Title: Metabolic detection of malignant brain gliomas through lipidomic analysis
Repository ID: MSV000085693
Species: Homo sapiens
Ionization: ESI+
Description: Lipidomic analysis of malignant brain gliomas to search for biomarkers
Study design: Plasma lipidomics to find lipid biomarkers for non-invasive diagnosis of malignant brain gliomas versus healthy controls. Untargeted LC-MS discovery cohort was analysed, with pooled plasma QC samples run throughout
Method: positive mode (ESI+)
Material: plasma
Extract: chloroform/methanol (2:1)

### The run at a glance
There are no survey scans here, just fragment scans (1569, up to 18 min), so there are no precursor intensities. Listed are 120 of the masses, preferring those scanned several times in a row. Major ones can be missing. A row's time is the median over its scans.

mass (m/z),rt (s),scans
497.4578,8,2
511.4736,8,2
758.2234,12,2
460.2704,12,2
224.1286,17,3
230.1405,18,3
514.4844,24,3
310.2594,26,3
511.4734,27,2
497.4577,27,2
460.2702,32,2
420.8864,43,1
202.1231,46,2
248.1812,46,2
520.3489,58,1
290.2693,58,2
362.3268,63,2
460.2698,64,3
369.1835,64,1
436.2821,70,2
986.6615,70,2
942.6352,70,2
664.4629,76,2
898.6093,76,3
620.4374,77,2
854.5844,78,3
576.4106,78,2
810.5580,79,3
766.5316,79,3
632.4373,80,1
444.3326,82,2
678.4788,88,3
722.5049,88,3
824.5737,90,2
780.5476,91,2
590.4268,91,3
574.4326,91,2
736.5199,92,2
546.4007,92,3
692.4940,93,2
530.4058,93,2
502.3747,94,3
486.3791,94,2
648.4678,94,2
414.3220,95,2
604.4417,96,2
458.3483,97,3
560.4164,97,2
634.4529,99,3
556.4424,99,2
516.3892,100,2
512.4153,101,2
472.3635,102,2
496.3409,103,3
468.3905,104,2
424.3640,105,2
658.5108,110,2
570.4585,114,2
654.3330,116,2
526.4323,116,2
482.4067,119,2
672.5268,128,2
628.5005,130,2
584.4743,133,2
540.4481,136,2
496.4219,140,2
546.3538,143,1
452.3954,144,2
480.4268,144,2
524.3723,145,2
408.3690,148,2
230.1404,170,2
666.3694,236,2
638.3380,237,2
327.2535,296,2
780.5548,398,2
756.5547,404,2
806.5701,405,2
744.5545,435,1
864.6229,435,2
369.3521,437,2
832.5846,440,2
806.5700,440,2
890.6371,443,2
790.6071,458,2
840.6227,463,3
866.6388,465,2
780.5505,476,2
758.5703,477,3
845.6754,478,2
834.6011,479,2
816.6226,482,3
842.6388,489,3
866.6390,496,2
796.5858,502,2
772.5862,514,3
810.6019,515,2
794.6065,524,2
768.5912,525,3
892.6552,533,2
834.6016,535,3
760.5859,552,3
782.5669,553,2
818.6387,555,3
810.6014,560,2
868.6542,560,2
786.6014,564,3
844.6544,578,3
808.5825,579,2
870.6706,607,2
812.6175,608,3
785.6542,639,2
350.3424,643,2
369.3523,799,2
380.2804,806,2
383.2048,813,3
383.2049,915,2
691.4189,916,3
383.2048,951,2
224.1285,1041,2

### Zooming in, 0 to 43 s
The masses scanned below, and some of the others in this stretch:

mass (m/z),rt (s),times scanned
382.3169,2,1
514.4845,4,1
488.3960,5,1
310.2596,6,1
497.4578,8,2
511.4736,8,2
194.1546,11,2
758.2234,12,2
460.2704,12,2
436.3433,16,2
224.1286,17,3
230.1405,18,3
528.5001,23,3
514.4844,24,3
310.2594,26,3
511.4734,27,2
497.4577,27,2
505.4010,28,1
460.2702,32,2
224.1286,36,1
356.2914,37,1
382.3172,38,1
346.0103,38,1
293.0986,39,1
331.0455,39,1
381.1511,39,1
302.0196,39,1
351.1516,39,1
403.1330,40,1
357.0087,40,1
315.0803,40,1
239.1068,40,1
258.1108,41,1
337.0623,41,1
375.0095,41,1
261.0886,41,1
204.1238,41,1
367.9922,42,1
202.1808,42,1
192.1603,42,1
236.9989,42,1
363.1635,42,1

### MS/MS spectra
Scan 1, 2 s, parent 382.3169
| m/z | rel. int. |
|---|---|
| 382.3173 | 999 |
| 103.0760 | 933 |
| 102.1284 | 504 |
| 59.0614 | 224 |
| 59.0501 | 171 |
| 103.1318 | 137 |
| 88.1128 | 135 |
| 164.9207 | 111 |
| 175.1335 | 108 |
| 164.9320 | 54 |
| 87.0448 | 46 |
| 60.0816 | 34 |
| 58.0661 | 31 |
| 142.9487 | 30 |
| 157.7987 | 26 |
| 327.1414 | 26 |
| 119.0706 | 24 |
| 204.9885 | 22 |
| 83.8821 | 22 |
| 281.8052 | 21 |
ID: Small ions: 103.0760 C5H11O2+, 102.1284 C6H16N+, 88.1128 C5H14N+.

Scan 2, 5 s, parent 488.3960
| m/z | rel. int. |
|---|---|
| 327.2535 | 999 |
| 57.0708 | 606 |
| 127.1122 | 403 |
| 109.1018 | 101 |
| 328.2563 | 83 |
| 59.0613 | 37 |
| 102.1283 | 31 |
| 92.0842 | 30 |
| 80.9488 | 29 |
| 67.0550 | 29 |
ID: Peaks explained: 327.2535 C19H35O4+, 127.1122 C8H15O+, 57.0708 C4H9+. Tentative composition C27H54NO6+.

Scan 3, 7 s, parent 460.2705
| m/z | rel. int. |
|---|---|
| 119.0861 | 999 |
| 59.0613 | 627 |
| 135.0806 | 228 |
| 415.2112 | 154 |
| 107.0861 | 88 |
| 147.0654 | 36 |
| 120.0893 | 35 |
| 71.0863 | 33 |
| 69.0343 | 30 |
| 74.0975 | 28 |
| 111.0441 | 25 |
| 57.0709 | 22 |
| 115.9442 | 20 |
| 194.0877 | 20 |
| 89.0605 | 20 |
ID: Small ions: 119.0861 C9H11+, 107.0861 C8H11+.

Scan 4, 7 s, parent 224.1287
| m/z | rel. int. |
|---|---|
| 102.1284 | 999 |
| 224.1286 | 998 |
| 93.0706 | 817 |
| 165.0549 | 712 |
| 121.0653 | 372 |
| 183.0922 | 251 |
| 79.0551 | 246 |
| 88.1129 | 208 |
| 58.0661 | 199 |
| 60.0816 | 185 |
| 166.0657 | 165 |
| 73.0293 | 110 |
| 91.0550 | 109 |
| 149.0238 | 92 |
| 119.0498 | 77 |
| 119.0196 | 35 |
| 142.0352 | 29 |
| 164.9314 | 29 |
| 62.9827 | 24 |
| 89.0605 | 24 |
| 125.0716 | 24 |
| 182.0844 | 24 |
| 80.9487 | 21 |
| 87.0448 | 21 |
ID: Neutral losses: C3H9N to 165.0549. Fragment formulas: 165.0549 C9H9O3+, 93.0706 C7H9+. Composition C12H18NO3+; not identified further. Estimated probability 1.00.

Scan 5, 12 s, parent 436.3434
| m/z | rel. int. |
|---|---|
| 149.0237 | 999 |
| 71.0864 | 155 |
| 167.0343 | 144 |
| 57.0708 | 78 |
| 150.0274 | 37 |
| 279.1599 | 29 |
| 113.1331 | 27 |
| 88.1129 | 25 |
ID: Fragments: 167.0343 C8H7O4+, 149.0237 C8H5O3+, 71.0864 C5H11+. Likely formula C26H42O4 ([M+NH4]+, ion C26H46NO4+). Estimated probability 0.93.
Ranked candidates for C26H42O4 [M+NH4]+:
- Dinonyl phthalate, CCCCCCCCCOC(=O)c1ccccc1C(=O)OCCCCCCCCC, p=11%
- Octyl decyl phthalate, CCCCCCCCCCOC(=O)c1ccccc1C(=O)OCCCCCCCC, p=5%
- 1-O-heptyl 2-O-undecyl benzene-1,2-dicarboxylate, CCCCCCCCCCCOC(=O)c1ccccc1C(=O)OCCCCCCC, p=4%
- bis(2-ethylheptyl) benzene-1,2-dicarboxylate, CCCCCC(CC)COC(=O)c1ccccc1C(=O)OCC(CC)CCCCC, p=3%
- other, p=77%

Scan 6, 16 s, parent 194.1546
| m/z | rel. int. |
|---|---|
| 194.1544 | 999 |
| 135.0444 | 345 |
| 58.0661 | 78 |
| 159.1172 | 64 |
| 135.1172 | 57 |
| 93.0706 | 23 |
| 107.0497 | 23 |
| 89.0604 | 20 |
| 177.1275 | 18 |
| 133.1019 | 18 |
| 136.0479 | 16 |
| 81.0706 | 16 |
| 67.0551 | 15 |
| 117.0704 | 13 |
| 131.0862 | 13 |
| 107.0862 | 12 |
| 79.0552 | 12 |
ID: Neutral losses: H2O + NH3 to 159.1172. Likely formula C12H19NO ([M+H]+, ion C12H20NO+).

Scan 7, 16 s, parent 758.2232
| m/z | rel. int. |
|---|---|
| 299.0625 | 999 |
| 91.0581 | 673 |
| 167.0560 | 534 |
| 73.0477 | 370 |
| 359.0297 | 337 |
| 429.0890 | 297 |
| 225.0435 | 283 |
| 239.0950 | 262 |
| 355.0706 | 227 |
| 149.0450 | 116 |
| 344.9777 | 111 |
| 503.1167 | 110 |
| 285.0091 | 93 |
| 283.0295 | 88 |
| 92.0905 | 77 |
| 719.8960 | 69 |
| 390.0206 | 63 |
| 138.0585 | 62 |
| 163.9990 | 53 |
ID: Likely siloxane background ion. Estimated probability 0.95.

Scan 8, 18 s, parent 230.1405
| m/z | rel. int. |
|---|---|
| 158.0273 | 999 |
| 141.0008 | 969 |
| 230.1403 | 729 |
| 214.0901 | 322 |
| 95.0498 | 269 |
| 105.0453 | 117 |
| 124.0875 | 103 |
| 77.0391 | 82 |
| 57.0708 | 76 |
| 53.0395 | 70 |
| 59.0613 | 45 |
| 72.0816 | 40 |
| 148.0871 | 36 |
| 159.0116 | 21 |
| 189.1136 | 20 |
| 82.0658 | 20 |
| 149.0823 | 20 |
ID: Tentative composition C12H16N5+. The call may need more than this one scan. Some main peaks are unassigned, so the spectrum may be mixed.

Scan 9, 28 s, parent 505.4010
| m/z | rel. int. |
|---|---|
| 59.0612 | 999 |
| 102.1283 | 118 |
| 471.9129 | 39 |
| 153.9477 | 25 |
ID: Tentative composition C30H53N2O4+. This ion alone may not settle the call. Estimated probability 0.54.

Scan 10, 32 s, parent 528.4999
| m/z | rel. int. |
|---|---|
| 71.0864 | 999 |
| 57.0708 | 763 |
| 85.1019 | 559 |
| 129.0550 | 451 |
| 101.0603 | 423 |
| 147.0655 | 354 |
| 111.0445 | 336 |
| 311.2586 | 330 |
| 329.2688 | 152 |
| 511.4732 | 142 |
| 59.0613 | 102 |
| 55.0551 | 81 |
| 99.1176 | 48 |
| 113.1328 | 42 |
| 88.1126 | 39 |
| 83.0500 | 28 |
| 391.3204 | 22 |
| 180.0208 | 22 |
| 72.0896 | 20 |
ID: Peaks explained: 129.0550 C6H9O3+, 85.1019 C6H13+, 71.0864 C5H11+, 57.0708 C4H9+. Likely formula C32H62O4 ([M+NH4]+, ion C32H66NO4+). Estimated probability 0.89. Likely class: Fatty Acyls.
Ranked candidates for C32H62O4 [M+NH4]+:
- bis(11-methyldodecyl) hexanedioate, CC(C)CCCCCCCCCCOC(=O)CCCCC(=O)OCCCCCCCCCCC(C)C, p=16%
- ditridecyl hexanedioate, CCCCCCCCCCCCCOC(=O)CCCCC(=O)OCCCCCCCCCCCCC, p=12%
- other, p=72%

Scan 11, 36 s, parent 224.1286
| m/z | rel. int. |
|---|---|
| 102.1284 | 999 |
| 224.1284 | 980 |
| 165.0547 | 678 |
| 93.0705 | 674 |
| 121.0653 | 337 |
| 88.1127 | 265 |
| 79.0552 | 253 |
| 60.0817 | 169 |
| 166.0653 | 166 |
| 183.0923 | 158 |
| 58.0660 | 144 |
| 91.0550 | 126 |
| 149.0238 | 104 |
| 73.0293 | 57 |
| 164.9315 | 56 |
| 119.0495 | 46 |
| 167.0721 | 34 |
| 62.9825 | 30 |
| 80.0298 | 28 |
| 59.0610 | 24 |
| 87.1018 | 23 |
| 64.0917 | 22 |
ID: Neutral losses: C3H9N to 165.0547. Composition C12H18NO3+; not identified further. Estimated probability 1.00.

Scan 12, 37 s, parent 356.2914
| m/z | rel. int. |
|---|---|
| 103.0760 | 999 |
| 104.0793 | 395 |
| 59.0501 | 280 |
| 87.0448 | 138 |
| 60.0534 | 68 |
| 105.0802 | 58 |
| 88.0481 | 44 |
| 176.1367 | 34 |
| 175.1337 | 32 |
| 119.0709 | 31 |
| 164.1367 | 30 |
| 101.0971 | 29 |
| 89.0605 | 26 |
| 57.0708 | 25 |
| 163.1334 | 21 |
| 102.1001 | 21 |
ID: Small ions: 103.0760 C5H11O2+, 87.0448 C4H7O2+.

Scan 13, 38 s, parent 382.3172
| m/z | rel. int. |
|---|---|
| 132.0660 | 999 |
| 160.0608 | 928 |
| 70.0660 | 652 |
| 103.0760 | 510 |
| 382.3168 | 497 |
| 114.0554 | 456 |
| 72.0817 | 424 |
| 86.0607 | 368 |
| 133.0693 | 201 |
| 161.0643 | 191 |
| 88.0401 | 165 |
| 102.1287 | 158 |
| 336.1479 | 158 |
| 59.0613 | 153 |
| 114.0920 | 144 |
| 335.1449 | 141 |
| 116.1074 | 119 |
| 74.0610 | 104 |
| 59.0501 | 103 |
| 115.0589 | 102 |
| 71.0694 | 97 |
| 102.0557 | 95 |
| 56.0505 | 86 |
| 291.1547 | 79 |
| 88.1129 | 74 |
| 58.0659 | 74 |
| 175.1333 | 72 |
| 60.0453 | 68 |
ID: Small ions: 132.0660 C5H10NO3+, 114.0554 C5H8NO2+, 103.0760 C5H11O2+, 72.0817 C4H10N+, 70.0660 C4H8N+.

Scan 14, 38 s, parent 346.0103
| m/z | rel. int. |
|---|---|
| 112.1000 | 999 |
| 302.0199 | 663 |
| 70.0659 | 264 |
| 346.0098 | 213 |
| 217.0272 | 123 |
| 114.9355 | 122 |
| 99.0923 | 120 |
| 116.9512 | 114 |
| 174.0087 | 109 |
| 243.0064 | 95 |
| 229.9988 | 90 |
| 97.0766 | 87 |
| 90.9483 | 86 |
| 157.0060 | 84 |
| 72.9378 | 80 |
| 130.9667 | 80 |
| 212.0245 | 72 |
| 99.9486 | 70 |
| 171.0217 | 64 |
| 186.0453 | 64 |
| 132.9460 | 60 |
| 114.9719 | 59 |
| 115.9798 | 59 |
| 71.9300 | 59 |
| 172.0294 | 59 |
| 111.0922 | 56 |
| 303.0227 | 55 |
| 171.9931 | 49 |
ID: Small ions: 111.0922 C6H11N2+, 99.0923 C5H11N2+, 97.0766 C5H9N2+, 70.0659 C4H8N+.

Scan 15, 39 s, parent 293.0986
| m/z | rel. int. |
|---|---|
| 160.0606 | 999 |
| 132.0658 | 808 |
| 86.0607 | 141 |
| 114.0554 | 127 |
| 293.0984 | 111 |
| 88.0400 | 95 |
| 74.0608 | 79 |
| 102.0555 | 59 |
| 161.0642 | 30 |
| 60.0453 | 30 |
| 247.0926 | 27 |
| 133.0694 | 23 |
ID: EDTA, C10H16N2O8, [M+H]+, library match (level 2). SMILES C(=O)(O)CN(CCN(CC(=O)O)CC(=O)O)CC(=O)O

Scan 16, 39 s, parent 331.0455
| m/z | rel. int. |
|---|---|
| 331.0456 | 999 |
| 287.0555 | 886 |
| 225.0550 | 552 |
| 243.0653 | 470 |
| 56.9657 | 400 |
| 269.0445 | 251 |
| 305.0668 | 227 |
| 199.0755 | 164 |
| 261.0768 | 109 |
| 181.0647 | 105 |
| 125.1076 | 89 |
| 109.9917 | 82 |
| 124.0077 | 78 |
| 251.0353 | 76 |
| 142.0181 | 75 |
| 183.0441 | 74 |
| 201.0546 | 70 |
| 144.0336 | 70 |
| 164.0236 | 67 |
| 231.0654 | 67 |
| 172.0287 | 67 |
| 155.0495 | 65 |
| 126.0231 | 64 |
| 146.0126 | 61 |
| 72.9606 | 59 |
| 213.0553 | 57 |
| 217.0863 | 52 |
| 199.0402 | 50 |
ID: Neutral losses: CO2 to 287.0555. Small ions: 125.1076 C7H13N2+.

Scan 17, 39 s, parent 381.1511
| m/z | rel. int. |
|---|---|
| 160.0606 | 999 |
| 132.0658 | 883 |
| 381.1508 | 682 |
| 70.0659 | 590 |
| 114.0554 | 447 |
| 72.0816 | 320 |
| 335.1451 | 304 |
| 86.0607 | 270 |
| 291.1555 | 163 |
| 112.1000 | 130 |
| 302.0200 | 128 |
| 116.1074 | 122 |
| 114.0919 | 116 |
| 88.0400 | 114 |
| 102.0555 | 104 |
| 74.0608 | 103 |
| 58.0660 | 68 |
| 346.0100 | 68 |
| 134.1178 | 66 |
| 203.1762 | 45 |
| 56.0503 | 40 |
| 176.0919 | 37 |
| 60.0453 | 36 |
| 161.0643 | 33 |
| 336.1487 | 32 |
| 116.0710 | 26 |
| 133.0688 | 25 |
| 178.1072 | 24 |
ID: EGTA, C14H24N2O10, [M+H]+, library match (level 2). SMILES O=C(O)CN(CCOCCOCCN(CC(=O)O)CC(=O)O)CC(=O)O

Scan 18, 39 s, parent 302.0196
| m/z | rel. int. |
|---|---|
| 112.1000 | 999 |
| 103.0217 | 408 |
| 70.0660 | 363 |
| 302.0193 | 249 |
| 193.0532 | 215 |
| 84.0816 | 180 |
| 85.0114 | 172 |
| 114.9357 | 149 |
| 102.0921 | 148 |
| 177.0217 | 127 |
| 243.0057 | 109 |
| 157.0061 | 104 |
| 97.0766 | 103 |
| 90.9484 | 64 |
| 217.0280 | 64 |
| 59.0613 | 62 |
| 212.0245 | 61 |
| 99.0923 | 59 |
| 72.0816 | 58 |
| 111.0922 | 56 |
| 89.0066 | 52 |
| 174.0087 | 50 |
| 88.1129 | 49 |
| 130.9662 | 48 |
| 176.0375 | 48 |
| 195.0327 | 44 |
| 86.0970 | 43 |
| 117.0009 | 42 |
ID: Small ions: 99.0923 C5H11N2+, 97.0766 C5H9N2+, 84.0816 C5H10N+, 72.0816 C4H10N+, 70.0660 C4H8N+.

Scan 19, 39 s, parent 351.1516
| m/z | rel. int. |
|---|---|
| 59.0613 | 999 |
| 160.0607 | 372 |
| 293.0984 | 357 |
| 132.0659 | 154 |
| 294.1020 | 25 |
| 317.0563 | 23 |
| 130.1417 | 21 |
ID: Tentative composition C12H23N4O8+. Estimated probability 0.53.
Ranked candidates for C12H22N4O8 [M+H]+:
- NCC(N)OC(=O)CN(CCN(CC(=O)O)CC(=O)O)CC(=O)O, p=28%
- other, p=72%

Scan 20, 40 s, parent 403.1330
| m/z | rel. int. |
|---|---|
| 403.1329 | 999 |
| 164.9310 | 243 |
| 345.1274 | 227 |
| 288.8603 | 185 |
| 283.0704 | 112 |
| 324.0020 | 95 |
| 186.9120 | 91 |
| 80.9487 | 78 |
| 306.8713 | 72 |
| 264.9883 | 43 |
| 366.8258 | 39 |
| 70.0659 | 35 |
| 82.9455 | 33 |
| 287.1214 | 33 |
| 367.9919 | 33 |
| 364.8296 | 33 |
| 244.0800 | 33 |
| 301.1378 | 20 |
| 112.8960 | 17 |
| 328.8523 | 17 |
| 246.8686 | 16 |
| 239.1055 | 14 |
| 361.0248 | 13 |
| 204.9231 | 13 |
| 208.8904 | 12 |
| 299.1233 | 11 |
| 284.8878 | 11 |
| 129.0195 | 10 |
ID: Elutes with scan 17, and together they fit one molecule, C14H24N2O10, as [M+H]+ there and [M+Na]+ here. The ion is then C14H24N2NaO10+.

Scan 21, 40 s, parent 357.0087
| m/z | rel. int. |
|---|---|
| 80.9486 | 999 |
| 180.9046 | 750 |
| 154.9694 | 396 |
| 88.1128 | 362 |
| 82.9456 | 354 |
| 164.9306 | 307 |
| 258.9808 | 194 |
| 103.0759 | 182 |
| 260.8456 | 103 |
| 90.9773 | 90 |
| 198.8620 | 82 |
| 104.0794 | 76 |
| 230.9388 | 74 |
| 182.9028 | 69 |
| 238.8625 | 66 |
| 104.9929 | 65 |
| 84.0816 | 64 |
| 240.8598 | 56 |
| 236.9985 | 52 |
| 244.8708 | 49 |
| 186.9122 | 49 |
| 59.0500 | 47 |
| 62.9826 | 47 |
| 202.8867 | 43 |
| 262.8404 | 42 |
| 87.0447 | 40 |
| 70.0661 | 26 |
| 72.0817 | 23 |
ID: Likely inorganic or metal-containing ion. Estimated probability 0.65.

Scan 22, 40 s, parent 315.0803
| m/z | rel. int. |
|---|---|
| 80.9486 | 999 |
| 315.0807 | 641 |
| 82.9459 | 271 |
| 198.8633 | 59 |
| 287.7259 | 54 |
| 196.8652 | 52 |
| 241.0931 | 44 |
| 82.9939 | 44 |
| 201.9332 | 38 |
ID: Comes out with scan 15, and the two masses fit one molecule, C10H16N2O8, as [M+H]+ there and [M+Na]+ here. The ion is then C10H16N2NaO8+.

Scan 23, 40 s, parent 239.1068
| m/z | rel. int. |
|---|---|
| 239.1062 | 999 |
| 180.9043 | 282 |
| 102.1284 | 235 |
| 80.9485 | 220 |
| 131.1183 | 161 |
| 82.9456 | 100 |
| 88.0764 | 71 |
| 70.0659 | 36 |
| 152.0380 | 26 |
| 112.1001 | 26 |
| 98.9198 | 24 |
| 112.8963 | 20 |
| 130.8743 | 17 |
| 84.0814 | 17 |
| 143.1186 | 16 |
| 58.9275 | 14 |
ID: Assigned ions: 152.0380 C4H10NO3S+, 131.1183 C6H15N2O+, 102.1284 C6H16N+, 88.0764 C4H10NO+, 84.0814 C5H10N+, 70.0659 C4H8N+. Composition C8H19N2O4S+; not identified further.

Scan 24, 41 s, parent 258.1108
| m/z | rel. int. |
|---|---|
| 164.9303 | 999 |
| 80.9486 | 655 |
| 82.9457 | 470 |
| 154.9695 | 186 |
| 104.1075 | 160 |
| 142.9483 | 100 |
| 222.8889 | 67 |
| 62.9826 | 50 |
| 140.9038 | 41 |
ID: Likely inorganic or metal-containing ion. Estimated probability 0.80.

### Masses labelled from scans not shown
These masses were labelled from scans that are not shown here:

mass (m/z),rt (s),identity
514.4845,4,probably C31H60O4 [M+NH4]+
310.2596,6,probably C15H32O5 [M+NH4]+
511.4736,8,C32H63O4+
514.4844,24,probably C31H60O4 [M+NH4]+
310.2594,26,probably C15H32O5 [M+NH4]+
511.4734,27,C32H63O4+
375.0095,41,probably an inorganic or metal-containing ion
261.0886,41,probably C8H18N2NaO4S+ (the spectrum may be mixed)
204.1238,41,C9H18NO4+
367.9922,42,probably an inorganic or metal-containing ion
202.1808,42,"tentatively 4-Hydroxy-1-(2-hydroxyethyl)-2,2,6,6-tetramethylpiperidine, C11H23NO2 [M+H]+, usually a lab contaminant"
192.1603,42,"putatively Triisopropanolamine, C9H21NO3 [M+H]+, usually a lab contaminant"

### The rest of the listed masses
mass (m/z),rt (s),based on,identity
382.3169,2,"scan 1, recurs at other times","unknown (perhaps background, or a peak's tail)"
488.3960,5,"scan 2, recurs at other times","tentatively C27H54NO6+ (perhaps background, or a peak's tail)"
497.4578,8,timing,probably [M+H]+ of the molecule that gives 514.4845 (C31H60O4)
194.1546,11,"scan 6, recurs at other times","probably C12H19NO [M+H]+ (perhaps background, or a peak's tail)"
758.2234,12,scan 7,probably a siloxane background ion
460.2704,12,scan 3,unknown
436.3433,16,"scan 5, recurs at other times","probably C26H42O4 [M+NH4]+ (perhaps background, or a peak's tail)"
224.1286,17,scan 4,C12H18NO3+
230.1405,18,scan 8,tentatively C12H16N5+ (the spectrum may be mixed)
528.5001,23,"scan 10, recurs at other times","probably C32H62O4 [M+NH4]+ (perhaps background, or a peak's tail)"
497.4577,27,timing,probably [M+H]+ of the molecule that gives 514.4844 (C31H60O4)
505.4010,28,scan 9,tentatively C30H53N2O4+
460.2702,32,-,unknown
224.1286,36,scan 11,C12H18NO3+
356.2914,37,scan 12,unknown
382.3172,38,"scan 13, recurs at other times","unknown (perhaps background, or a peak's tail)"
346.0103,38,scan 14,unknown
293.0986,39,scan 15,"putatively EDTA, C10H16N2O8 [M+H]+, usually a lab contaminant"
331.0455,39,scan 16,unknown
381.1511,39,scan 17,"putatively EGTA, C14H24N2O10 [M+H]+, usually a lab contaminant"
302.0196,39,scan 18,unknown
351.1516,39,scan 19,tentatively C12H23N4O8+
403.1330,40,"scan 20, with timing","probably [M+Na]+ of the molecule that gives 381.1511 (putatively EGTA), usually a lab contaminant"
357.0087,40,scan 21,probably an inorganic or metal-containing ion
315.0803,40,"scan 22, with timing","probably [M+Na]+ of the molecule that gives 293.0986 (putatively EDTA), usually a lab contaminant"
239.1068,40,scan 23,probably C8H19N2O4S+
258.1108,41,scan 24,probably an inorganic or metal-containing ion
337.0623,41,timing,"probably [M+2Na-H]+ of the molecule that gives 293.0986 (putatively EDTA), usually a lab contaminant"
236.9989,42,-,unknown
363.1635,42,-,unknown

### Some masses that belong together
- At 4 s, 2 masses probably come from one molecule, C31H60O4: 514.4845 [M+NH4]+ and 497.4578 [M+H]+.
- At 24 s, 2 masses probably come from one molecule, C31H60O4: 514.4844 [M+NH4]+ and 497.4577 [M+H]+.
- At 39 s, 3 masses probably come from one molecule, putatively EDTA (C10H16N2O8), usually a lab contaminant: 293.0986 [M+H]+, 315.0803 [M+Na]+ and 337.0623 [M+2Na-H]+.
- At 39 s, 2 masses probably come from one molecule, putatively EGTA (C14H24N2O10), usually a lab contaminant: 381.1511 [M+H]+ and 403.1330 [M+Na]+.